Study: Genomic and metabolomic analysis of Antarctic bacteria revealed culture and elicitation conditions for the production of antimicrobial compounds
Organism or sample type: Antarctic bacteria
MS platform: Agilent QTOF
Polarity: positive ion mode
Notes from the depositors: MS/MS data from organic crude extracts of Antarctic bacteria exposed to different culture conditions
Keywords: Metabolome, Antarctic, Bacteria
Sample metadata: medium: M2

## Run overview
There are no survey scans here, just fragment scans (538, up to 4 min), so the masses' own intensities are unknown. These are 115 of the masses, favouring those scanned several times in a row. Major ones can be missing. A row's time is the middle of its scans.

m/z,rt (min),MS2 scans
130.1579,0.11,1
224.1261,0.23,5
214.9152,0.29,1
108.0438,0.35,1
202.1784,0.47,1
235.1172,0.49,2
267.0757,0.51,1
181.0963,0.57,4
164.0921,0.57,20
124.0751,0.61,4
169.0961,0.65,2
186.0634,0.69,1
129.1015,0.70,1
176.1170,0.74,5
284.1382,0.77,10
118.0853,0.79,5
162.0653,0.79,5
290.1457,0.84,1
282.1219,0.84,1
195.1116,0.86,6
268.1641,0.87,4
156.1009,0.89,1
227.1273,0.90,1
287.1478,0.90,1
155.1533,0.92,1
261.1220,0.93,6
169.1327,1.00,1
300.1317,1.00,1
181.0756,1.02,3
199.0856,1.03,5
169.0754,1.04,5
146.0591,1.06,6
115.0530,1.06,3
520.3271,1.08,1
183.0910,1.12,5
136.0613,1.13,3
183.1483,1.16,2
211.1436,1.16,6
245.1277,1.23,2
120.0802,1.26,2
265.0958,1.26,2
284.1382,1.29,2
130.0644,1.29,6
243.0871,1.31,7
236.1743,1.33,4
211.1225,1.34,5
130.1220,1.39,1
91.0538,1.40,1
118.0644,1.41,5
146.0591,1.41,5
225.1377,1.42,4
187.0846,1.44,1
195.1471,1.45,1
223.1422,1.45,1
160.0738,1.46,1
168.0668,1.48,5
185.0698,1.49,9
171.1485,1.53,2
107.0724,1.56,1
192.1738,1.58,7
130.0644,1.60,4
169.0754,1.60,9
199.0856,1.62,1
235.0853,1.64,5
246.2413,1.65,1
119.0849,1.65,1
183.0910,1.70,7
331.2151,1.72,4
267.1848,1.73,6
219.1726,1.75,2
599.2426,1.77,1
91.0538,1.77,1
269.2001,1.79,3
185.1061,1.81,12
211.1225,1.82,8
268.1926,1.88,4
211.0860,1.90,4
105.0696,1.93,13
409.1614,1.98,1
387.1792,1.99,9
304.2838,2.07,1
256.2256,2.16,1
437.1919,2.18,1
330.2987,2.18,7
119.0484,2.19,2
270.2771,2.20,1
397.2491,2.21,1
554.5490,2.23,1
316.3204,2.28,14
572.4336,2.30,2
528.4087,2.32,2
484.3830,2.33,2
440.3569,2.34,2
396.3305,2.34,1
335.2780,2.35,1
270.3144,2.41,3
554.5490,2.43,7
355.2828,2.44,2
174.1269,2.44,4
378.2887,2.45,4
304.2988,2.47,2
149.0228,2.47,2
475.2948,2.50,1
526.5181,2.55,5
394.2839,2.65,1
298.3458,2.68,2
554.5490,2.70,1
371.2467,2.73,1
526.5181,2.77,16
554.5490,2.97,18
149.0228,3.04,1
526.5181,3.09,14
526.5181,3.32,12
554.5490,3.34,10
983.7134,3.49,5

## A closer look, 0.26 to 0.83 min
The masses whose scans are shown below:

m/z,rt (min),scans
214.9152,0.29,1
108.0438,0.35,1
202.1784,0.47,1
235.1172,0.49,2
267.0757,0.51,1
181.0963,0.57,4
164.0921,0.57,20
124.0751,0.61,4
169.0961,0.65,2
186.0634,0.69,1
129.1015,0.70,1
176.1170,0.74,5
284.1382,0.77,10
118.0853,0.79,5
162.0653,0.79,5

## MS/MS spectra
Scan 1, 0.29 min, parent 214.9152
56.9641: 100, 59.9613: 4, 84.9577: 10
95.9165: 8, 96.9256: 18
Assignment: Reads as inorganic or metal-containing ion. Estimated probability 0.80.

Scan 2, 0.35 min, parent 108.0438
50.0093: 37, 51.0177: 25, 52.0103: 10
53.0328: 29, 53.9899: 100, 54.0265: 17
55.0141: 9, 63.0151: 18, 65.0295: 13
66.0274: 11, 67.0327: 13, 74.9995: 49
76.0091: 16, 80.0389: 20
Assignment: Ion formula probably C6H6NO+. A better scan would help confirm this. Some main peaks are unassigned, so the spectrum may be mixed.

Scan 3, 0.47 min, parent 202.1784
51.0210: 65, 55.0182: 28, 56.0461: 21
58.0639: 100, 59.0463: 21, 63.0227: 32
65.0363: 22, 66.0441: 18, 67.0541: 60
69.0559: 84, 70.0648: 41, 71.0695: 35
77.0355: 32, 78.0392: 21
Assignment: Ion formula probably C11H24NO2+. Estimated probability 0.73.
Assigned peaks:
- 70.0648 C4H8N+
- 67.0541 C5H7+
- 63.0227 C5H3+
- 58.0639 C3H8N+
- 55.0182 C3H3O+

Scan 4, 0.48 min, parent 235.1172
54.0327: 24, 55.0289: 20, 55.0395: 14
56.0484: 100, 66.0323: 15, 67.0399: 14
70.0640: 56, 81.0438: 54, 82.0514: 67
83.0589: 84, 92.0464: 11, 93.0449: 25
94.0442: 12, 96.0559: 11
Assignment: Tentatively Cyclo(his-pro), O=C1C(Cc2cnc[nH]2)N=C(O)C2CCCN12 or a related isomer (C11H14N4O2, [M+H]+). Estimated probability 0.66. Likely class: Carboxylic acids and derivatives.
Possible structures for C11H14N4O2 [M+H]+ (probability):
- Cyclo(his-pro), O=C1C(Cc2cnc[nH]2)N=C(O)C2CCCN12: 0.34
- other: 0.66
Assigned peaks:
- 96.0559 C4H6N3+
- 93.0449 C5H5N2+
- 83.0589 C4H7N2+
- 81.0438 C4H5N2+
- 70.0640 C4H8N+
- 66.0323 C4H4N+
- 56.0484 C3H6N+
- 55.0289 C2H3N2+
- 54.0327 C3H4N+

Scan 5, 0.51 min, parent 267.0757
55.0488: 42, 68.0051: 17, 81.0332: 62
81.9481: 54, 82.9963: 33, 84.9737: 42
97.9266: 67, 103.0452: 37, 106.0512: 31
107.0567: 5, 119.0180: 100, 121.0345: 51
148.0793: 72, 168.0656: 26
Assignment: Ion formula probably C15H11N2O3+. A better scan would help confirm this. Some main peaks are unassigned, so the spectrum may be mixed.

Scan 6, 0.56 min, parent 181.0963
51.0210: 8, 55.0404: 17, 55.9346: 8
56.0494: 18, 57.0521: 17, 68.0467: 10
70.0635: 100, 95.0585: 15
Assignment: Ion formula probably C9H13N2O2+. Estimated probability 0.73.
Assigned peaks:
- 95.0585 C5H7N2+
- 70.0635 C4H8N+
- 56.0494 C3H6N+

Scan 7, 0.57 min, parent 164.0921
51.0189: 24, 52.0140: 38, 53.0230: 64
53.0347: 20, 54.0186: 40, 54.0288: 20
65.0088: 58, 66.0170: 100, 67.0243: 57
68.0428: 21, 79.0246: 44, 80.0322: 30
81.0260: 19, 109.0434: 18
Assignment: Composition C7H10N5+; not identified further. A better scan would help confirm this. Some main peaks are unassigned, so the spectrum may be mixed.

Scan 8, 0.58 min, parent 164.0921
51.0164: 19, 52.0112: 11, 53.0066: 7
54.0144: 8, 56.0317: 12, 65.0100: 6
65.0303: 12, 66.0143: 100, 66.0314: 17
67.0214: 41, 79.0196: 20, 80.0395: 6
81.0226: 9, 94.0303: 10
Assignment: Composition C7H10N5+; not identified further. A better scan would help confirm this. Some main peaks are unassigned, so the spectrum may be mixed.

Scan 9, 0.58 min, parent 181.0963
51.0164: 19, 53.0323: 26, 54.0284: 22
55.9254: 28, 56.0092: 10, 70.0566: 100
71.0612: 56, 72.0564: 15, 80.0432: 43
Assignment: Composition C9H13N2O2+; not identified further. A better scan would help confirm this. Some main peaks are unassigned, so the spectrum may be mixed.

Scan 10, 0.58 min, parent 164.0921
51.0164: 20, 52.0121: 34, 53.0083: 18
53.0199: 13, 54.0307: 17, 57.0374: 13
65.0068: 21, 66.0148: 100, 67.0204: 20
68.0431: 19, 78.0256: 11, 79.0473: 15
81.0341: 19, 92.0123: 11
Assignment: Composition C7H10N5+; not identified further. A better scan would help confirm this. Some main peaks are unassigned, so the spectrum may be mixed.

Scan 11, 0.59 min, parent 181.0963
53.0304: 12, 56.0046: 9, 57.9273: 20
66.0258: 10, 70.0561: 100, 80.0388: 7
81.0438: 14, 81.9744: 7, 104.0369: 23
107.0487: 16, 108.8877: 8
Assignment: Ion formula probably C9H13N2O2+. A better scan would help confirm this. Some main peaks are unassigned, so the spectrum may be mixed.

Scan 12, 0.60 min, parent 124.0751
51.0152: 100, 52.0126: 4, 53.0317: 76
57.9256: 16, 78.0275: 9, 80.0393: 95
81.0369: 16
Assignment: Composition C7H10NO+; not identified further. Some main peaks are unassigned, so the spectrum may be mixed.

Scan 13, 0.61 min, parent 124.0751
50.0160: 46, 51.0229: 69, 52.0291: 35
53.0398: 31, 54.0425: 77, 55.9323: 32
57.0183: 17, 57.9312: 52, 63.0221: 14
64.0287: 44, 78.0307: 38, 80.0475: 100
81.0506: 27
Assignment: Composition C7H10NO+; not identified further. Some main peaks are unassigned, so the spectrum may be mixed.

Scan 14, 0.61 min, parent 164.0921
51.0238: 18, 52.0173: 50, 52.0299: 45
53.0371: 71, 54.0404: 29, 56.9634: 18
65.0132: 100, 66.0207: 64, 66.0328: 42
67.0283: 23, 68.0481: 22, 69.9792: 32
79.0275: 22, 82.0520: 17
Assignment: C7H10N5+; most likely C7H9N5 as [M+H]+. No structure assigned. Estimated probability 0.79.
Possible structures (probability):
- 6-dimethylaminopurine, CN(C)c1ncnc2nc[nH]c12 as [M+H]+: 0.43
- 3,9-dimethyladenine, Cn1cnc2c(N)nc[n+](C)c21 as [M]+: 0.07
- other: 0.50
Assigned peaks:
- 79.0275 C4H3N2+
- 68.0481 C4H6N+
- 67.0283 C3H3N2+
- 66.0328 C4H4N+
- 65.0132 C3HN2+
- 53.0371 C4H5+
- 52.0173 C3H2N+
- 51.0238 C4H3+

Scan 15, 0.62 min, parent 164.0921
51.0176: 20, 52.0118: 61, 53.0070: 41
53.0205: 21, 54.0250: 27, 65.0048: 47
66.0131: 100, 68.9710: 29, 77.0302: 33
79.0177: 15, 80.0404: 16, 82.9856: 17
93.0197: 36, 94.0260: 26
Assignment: Composition C7H10N5+; not identified further. A better scan would help confirm this. Some main peaks are unassigned, so the spectrum may be mixed.

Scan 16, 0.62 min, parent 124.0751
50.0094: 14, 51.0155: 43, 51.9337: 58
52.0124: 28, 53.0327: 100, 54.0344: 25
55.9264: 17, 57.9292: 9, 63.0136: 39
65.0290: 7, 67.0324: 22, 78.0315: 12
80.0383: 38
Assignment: Composition C7H10NO+; not identified further. A better scan would help confirm this. Some main peaks are unassigned, so the spectrum may be mixed.

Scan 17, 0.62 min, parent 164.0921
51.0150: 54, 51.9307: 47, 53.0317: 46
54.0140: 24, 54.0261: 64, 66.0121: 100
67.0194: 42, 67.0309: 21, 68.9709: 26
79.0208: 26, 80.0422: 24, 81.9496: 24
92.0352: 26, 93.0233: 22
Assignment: Ion formula probably C7H10N5+. A better scan would help confirm this. Some main peaks are unassigned, so the spectrum may be mixed.

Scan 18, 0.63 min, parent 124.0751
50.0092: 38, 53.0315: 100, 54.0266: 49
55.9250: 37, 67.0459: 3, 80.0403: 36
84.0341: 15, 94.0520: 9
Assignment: Ion formula probably C7H10NO+. Some main peaks are unassigned, so the spectrum may be mixed.

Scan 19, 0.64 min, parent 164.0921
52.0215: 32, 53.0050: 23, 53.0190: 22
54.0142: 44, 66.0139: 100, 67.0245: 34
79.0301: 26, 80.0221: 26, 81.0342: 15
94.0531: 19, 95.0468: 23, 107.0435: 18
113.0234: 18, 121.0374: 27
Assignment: Composition C7H10N5+; not identified further. A better scan would help confirm this. Some main peaks are unassigned, so the spectrum may be mixed.

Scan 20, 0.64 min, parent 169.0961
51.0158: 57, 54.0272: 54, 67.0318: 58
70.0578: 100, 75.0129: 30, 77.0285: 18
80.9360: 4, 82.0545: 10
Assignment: Ion formula probably C8H13N2O2+. A better scan would help confirm this. Some main peaks are unassigned, so the spectrum may be mixed.

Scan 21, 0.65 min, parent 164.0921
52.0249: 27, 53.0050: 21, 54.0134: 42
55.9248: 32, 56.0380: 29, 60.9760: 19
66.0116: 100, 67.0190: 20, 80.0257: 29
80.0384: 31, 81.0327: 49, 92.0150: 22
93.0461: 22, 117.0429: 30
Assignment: Composition C7H10N5+; not identified further. A better scan would help confirm this. Some main peaks are unassigned, so the spectrum may be mixed.

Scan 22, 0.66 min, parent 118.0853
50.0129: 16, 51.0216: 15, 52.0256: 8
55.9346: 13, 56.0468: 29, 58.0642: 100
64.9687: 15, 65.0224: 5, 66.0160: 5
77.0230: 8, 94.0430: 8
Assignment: Composition C5H12NO2+; not identified further. A better scan would help confirm this. Estimated probability 0.97.
Assigned peaks:
- 58.0642 C3H8N+
- 51.0216 C4H3+

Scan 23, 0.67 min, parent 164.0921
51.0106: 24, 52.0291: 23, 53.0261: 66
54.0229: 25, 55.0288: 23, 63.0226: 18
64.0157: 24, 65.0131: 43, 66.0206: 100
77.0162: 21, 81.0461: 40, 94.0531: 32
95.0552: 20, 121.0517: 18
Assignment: C7H10N5+; most likely C7H9N5 as [M+H]+. No structure assigned. Estimated probability 0.87.
Possible structures for C7H9N5 [M+H]+ (probability):
- 6-dimethylaminopurine, CN(C)c1ncnc2nc[nH]c12: 0.21
- 1-cyclobutyl-1,2-diisocyanoguanidine, [C-]#[N+]N=C(N)N([N+]#[C-])C1CCC1: 0.06
- 5-(1H-imidazol-5-ylmethyl)-1H-imidazol-2-amine, Nc1ncc(Cc2cnc[nH]2)[nH]1: 0.06
- other: 0.67
Assigned peaks:
- 121.0517 C5H5N4+
- 81.0461 C4H5N2+
- 65.0131 C3HN2+
- 55.0288 C2H3N2+

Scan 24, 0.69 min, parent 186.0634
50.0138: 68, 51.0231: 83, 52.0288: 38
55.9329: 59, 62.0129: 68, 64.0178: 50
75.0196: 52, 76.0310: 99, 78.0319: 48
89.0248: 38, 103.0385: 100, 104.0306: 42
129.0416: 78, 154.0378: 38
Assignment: Precursor loses CH4O to 154.0378. By mass alone: 51.0231 C4H3+.

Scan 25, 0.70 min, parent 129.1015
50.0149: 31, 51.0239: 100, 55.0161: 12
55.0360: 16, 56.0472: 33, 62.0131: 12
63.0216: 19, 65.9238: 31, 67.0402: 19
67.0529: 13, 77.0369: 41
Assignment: Ion formula probably C6H13N2O+. Estimated probability 0.68.
Possible structures for C6H12N2O [M+H]+ (probability):
- 2-[(Z)-2-hydrazinylethenyl]but-2-en-1-ol, CC=C(C=CNN)CO: 0.14
- other: 0.86
Assigned peaks:
- 67.0529 C5H7+
- 63.0216 C5H3+
- 55.0161 C3H3O+
- 51.0239 C4H3+

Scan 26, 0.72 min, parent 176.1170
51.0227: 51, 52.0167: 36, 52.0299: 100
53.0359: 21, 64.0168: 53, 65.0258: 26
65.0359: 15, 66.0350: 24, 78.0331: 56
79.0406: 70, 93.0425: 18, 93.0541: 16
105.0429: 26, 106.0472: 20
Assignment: C10H14N3+; most likely C10H13N3 as [M+H]+. No structure assigned. A better scan would help confirm this. Estimated probability 0.76.
Assigned peaks:
- 105.0429 C6H5N2+
- 78.0331 C5H4N+
- 66.0350 C4H4N+
- 64.0168 C4H2N+
- 52.0167 C3H2N+
- 51.0227 C4H3+

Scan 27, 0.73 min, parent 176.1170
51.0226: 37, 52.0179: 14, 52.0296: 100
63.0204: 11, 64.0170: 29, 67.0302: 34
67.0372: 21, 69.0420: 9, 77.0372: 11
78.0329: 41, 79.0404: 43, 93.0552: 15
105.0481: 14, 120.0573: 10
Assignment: C10H14N3+; most likely C10H13N3 as [M+H]+. No structure assigned. A better scan would help confirm this. Estimated probability 0.78.
Assigned peaks:
- 78.0329 C5H4N+
- 77.0372 C6H5+
- 67.0302 C3H3N2+
- 64.0170 C4H2N+
- 52.0179 C3H2N+
- 51.0226 C4H3+

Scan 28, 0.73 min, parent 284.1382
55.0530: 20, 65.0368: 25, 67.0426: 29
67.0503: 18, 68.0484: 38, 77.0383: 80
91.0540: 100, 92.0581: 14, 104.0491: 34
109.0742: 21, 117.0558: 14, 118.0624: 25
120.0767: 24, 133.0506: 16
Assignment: C16H18N3O2+; most likely C16H17N3O2 as [M+H]+. No structure assigned. Estimated probability 0.79.
Assigned peaks:
- 120.0767 C3H10N3O2+
- 109.0742 C6H9N2+
- 104.0491 C7H6N+
- 91.0540 C7H7+
- 77.0383 C6H5+
- 68.0484 C4H6N+
- 65.0368 C5H5+
- 55.0530 C4H7+

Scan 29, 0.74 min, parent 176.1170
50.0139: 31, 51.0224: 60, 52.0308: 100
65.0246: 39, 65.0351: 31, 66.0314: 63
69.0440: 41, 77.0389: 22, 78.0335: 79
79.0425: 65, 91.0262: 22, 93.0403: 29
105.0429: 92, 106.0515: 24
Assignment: C10H14N3+; most likely C10H13N3 as [M+H]+. No structure assigned. A better scan would help confirm this. Estimated probability 0.77.
Assigned peaks:
- 105.0429 C6H5N2+
- 78.0335 C5H4N+
- 77.0389 C6H5+
- 69.0440 C3H5N2+
- 51.0224 C4H3+

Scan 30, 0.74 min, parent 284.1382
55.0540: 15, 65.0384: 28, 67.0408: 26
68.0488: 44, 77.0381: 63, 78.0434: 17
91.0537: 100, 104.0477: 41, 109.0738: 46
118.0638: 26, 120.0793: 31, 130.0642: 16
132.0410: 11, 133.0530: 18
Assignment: C16H18N3O2+; most likely C16H17N3O2 as [M+H]+. No structure assigned. Estimated probability 0.79.
Assigned peaks:
- 130.0642 C9H8N+
- 120.0793 C8H10N+
- 118.0638 C8H8N+
- 104.0477 C7H6N+
- 91.0537 C7H7+
- 77.0381 C6H5+
- 68.0488 C4H6N+
- 65.0384 C5H5+
- 55.0540 C4H7+

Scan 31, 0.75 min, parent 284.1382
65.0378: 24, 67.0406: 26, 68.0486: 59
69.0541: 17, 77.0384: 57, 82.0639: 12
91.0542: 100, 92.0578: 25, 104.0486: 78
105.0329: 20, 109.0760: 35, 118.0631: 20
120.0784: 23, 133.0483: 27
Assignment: C16H18N3O2+; most likely C16H17N3O2 as [M+H]+. No structure assigned. Estimated probability 0.79.
Assigned peaks:
- 118.0631 C8H8N+
- 109.0760 C6H9N2+
- 105.0329 C7H5O+
- 104.0486 C7H6N+
- 91.0542 C7H7+
- 82.0639 C5H8N+
- 77.0384 C6H5+
- 68.0486 C4H6N+
- 65.0378 C5H5+

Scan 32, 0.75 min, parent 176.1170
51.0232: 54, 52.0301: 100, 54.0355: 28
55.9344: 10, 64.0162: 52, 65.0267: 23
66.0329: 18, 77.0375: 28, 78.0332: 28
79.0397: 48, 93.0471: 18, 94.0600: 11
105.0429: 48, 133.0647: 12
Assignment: C10H14N3+; most likely C10H13N3 as [M+H]+. No structure assigned. A better scan would help confirm this. Estimated probability 0.78.
Assigned peaks:
- 105.0429 C6H5N2+
- 78.0332 C5H4N+
- 77.0375 C6H5+
- 66.0329 C4H4N+
- 51.0232 C4H3+

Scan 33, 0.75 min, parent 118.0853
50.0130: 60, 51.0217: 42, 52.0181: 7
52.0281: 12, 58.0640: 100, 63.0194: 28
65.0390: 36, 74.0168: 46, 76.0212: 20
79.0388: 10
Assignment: Composition C5H12NO2+; not identified further. A better scan would help confirm this. Estimated probability 0.93.
Assigned peaks:
- 65.0390 C5H5+
- 58.0640 C3H8N+
- 51.0217 C4H3+

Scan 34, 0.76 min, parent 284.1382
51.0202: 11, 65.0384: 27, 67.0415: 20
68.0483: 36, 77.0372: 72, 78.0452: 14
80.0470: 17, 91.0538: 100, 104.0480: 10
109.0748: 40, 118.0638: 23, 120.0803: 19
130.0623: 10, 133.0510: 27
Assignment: C16H18N3O2+; most likely C16H17N3O2 as [M+H]+. No structure assigned. Estimated probability 0.79.
Assigned peaks:
- 130.0623 C4H8N3O2+
- 120.0803 C8H10N+
- 118.0638 C8H8N+
- 109.0748 C6H9N2+
- 104.0480 C7H6N+
- 91.0538 C7H7+
- 77.0372 C6H5+
- 68.0483 C4H6N+
- 65.0384 C5H5+

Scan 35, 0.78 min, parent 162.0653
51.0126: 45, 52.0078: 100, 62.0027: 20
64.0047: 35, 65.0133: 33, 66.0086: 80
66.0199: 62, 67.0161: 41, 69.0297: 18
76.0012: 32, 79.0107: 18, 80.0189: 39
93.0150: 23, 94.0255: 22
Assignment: Ion formula probably C8H8N3O+. A better scan would help confirm this. Some main peaks are unassigned, so the spectrum may be mixed.

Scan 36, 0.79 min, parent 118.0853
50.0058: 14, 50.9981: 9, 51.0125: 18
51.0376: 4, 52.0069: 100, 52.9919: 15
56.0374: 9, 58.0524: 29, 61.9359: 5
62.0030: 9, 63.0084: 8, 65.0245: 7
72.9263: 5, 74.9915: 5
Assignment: Ion formula probably C5H12NO2+. A better scan would help confirm this. Some main peaks are unassigned, so the spectrum may be mixed.

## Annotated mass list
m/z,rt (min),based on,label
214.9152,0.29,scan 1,probably an inorganic or metal-containing ion
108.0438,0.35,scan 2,tentatively C6H6NO+ (the spectrum may be mixed)
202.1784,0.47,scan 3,tentatively C11H24NO2+
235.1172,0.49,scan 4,"tentatively Cyclo(his-pro) or an isomer, C11H14N4O2 [M+H]+"
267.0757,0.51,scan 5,tentatively C15H11N2O3+ (the spectrum may be mixed)
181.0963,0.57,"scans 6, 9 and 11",tentatively C9H13N2O2+
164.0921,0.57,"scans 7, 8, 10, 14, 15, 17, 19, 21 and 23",probably C7H9N5 [M+H]+
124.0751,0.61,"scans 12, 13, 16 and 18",probably C7H10NO+ (the spectrum may be mixed)
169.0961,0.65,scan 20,tentatively C8H13N2O2+ (the spectrum may be mixed)
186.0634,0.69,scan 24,not assigned
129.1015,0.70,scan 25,tentatively C6H13N2O+
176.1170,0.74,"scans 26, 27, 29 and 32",probably C10H13N3 [M+H]+
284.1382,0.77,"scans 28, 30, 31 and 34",probably C16H17N3O2 [M+H]+
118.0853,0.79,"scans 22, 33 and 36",probably C5H12NO2+
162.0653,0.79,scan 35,tentatively C8H8N3O+ (the spectrum may be mixed)